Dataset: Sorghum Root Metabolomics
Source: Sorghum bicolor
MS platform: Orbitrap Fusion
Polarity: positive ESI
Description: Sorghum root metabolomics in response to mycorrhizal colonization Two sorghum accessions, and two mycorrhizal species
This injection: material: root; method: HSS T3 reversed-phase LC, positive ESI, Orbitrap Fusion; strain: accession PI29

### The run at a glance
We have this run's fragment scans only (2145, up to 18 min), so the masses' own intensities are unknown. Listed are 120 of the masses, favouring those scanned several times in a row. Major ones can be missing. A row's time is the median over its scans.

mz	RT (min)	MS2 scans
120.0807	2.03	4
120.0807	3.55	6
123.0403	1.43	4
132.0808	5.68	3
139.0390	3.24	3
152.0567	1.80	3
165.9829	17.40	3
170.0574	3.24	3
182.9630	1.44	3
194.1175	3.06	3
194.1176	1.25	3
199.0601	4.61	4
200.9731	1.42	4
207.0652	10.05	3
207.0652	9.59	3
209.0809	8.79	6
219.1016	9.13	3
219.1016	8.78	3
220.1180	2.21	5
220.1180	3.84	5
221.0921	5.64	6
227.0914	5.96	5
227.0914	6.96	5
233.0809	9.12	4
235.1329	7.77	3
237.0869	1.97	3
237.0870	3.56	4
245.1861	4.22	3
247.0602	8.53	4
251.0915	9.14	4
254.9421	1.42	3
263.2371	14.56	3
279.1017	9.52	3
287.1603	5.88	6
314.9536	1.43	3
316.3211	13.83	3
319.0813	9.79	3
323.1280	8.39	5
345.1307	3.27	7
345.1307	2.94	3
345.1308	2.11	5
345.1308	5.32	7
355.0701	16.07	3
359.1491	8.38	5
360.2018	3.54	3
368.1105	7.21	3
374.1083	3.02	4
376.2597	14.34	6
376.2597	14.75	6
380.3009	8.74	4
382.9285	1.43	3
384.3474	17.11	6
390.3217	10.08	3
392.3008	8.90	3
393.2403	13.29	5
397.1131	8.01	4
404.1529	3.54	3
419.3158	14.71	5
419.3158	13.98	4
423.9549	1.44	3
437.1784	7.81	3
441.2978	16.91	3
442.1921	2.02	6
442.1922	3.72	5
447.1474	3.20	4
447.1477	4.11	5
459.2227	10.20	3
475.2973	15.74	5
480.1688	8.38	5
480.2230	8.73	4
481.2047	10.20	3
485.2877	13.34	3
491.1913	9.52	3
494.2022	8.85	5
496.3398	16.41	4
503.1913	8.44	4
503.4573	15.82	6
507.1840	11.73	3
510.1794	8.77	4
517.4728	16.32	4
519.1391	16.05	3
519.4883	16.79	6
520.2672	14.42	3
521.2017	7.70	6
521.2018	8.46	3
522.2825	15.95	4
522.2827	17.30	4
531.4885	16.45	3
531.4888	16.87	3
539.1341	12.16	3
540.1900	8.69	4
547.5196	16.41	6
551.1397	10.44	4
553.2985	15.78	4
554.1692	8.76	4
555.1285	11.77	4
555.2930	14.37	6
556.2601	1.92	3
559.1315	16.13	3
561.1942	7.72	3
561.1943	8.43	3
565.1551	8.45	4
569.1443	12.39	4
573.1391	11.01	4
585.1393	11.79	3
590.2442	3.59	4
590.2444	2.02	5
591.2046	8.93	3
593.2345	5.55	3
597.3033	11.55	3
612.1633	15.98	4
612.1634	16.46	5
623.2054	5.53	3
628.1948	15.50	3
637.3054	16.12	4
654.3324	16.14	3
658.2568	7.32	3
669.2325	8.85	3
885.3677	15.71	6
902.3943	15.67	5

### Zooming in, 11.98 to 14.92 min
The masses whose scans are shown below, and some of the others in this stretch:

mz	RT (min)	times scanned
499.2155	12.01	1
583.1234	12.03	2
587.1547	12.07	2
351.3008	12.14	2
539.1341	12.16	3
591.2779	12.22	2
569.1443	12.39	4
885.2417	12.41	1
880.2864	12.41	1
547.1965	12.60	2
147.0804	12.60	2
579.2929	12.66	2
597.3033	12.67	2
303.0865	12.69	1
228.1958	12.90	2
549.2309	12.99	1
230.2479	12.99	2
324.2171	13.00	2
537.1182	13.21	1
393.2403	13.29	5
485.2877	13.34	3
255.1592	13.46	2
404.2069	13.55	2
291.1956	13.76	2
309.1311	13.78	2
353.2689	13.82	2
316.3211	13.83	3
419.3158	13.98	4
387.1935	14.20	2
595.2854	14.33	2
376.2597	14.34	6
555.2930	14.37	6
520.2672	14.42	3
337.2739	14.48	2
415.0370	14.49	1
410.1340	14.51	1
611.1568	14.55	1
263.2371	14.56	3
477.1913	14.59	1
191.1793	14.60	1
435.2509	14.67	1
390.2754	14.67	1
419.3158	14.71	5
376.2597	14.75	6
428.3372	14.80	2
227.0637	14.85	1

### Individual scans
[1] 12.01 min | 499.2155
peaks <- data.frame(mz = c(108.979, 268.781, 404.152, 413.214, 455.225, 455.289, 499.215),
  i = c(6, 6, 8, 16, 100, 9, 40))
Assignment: The ion is C22H36NaO11+. A better scan would help confirm this.

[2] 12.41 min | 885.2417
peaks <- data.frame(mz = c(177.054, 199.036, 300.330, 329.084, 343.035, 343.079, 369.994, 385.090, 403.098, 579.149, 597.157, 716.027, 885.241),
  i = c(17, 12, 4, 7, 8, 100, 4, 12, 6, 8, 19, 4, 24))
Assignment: The ion is C40H46NaO21+.

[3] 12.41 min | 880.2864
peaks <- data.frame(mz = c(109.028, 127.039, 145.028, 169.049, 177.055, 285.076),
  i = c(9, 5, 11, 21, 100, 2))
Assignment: Tentatively COc1cc(C=CC(=O)OCC2OC(COC(C)=O)(OC3OC(COC(C)=O)C(O)C(OC(C)=O)C3OC(C)=O)C(OC(=O)C=Cc3ccc(O)c(OC)c3)C2O)ccc1O or a related isomer (C40H46O21, [M+NH4]+). (p = 0.53)

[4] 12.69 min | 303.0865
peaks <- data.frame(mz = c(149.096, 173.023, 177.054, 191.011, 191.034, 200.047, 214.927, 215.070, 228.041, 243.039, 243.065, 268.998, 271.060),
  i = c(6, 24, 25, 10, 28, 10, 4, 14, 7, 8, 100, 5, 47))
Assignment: Peaks explained: 271.060 C15H11O5+, 243.065 C14H11O4+. C16H15O6+; most likely C16H14O6 as [M+H]+. No structure assigned. (p = 0.71)

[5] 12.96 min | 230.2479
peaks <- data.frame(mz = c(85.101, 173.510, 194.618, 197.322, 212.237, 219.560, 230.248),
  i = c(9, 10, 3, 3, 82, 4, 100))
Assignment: C14H32NO+; most likely C14H31NO as [M+H]+. No structure assigned. A better scan would help confirm this. (p = 0.76).
Ranked candidates for C14H31NO [M+H]+:
14-aminotetradecan-1-ol, NCCCCCCCCCCCCCCO: 0.24
1-(dimethylamino)dodecan-2-ol, CCCCCCCCCCC(O)CN(C)C: 0.05
12-(dimethylamino)dodecan-6-ol, CCCCCC(O)CCCCCCN(C)C: 0.04
other: 0.67

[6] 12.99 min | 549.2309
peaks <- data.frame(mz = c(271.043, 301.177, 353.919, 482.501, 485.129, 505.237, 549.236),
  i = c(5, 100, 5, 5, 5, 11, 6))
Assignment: Tentative composition C26H38NaO11+.

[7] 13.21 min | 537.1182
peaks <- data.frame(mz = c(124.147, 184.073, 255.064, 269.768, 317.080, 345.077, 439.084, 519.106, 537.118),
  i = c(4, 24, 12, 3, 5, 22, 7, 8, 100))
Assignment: Candidate ion formulas, none certain: C26H26NaO9S+ 0.71. If right, neutral C26H26O9S, [M+Na]+. If C26H26NaO9S+: assigned product ions: 519.106 C26H24NaO8S+, 345.077 C16H18NaO5S+. Losses from the precursor: H2O to 519.106.

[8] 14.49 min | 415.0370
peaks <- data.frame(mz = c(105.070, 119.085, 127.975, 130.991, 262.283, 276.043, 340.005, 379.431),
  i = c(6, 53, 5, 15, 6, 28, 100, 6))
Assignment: Losses from the precursor: C2H5NO2 to 340.005. Small ions: 119.085 C9H11+, 105.070 C8H9+.

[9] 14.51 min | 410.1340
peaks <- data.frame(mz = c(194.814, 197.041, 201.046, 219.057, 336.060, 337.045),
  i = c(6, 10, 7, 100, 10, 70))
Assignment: Tentative composition C23H25NO2PS+. (p = 0.66)

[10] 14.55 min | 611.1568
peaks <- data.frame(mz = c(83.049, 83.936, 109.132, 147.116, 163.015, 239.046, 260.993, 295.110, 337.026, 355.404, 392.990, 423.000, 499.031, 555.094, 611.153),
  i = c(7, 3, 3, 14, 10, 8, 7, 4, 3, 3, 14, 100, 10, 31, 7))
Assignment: Small ions: 147.116 C11H15+, 83.049 C5H7O+.

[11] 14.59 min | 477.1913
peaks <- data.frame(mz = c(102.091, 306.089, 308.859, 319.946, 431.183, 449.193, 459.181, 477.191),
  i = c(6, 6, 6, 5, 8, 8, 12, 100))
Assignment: Tentative composition C28H29O7+.

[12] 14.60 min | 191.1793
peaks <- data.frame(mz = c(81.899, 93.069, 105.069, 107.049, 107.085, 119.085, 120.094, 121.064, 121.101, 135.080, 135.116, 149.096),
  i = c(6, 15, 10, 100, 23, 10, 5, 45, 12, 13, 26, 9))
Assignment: Tentative composition C14H23+. This spectrum alone may not be enough to confirm it. Much of the strong signal is not assigned to this ion.

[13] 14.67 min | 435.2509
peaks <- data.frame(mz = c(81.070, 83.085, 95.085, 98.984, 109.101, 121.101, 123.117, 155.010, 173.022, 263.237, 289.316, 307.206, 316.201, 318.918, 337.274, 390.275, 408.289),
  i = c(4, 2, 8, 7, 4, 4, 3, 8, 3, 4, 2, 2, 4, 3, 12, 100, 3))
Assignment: The ion is C21H40O7P+. Much of the strong signal is not assigned to this ion.

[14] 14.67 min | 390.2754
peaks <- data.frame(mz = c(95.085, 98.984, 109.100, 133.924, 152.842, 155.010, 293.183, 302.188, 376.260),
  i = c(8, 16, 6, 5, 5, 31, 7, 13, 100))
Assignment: The ion is C22H36N3O3+. A better scan would help confirm this.

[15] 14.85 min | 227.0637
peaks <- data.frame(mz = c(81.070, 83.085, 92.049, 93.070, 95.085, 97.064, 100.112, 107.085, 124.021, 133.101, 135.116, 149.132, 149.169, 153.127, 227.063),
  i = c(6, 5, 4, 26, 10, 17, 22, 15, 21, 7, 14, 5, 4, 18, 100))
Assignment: Peaks explained: 124.021 C6H6NS+, 92.049 C6H6N+. Tentative composition C13H11N2S+.

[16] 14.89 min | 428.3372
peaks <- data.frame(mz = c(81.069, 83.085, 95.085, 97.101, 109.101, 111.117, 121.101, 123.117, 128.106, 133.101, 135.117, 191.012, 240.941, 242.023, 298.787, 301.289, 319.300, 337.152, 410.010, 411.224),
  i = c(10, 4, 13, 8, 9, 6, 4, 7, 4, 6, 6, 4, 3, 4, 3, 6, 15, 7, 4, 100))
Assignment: Assigned ions: 109.101 C8H13+, 97.101 C7H13+, 95.085 C7H11+, 81.069 C6H9+. Tentative composition C24H46NO5+. Much of the strong signal is not assigned to this ion.

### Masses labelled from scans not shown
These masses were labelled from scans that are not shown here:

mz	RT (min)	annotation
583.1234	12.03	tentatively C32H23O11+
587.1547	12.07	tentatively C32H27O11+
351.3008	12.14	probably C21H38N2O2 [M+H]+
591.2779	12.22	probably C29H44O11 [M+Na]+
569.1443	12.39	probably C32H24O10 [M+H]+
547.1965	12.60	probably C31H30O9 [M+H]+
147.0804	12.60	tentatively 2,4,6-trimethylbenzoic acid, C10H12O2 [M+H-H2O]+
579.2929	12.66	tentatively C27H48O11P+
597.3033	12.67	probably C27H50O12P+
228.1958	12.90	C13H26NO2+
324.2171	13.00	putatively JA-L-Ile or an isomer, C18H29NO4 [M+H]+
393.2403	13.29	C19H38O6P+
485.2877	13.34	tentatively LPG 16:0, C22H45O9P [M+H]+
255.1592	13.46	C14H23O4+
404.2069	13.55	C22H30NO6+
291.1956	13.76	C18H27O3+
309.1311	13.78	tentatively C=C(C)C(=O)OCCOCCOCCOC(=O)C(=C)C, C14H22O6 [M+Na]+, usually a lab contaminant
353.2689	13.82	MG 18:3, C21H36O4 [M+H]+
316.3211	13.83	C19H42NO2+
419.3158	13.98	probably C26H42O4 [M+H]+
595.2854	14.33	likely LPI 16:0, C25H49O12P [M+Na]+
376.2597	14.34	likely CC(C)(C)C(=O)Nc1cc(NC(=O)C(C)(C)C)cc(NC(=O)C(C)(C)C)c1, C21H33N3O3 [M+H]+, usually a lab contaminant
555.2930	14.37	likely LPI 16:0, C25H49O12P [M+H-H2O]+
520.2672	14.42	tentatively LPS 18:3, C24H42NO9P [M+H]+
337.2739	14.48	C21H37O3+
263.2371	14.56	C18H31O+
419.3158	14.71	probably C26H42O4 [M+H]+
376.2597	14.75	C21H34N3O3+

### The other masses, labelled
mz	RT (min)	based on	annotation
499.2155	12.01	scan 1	probably C22H36NaO11+
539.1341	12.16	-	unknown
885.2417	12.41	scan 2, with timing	probably [M+Na]+ of the molecule that gives 880.2864 (C40H46O21)
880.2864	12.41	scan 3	tentatively COc1cc(C=CC(=O)OCC2OC(COC(C)=O)(OC3OC(COC(C)=O)C(O)C(OC(C)=O)C3OC(C)=O)C(OC(=O)C=Cc3ccc(O)c(OC)c3)C2O)ccc1O or an isomer, C40H46O21 [M+NH4]+
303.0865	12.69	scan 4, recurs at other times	probably C16H14O6 [M+H]+ (perhaps background, or a peak's tail)
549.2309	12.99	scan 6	tentatively C26H38NaO11+
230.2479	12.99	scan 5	probably C14H31NO [M+H]+
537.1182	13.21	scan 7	unknown
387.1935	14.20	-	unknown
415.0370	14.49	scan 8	unknown
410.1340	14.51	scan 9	tentatively C23H25NO2PS+
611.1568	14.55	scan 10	unknown
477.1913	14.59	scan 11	tentatively C28H29O7+
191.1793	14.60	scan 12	tentatively C14H23+ (the spectrum may be mixed)
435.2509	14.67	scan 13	probably C21H40O7P+ (the spectrum may be mixed)
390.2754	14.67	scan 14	probably C22H36N3O3+
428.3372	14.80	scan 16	tentatively C24H46NO5+ (the spectrum may be mixed)
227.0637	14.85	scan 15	tentatively C13H11N2S+

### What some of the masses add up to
- At 12.41 min, 2 masses probably come from one molecule, tentatively COc1cc(C=CC(=O)OCC2OC(COC(C)=O)(OC3OC(COC(C)=O)C(O)C(OC(C)=O)C3OC(C)=O)C(OC(=O)C=Cc3ccc(O)c(OC)c3)C2O)ccc1O or an isomer (C40H46O21): 880.2864 [M+NH4]+ and 885.2417 [M+Na]+.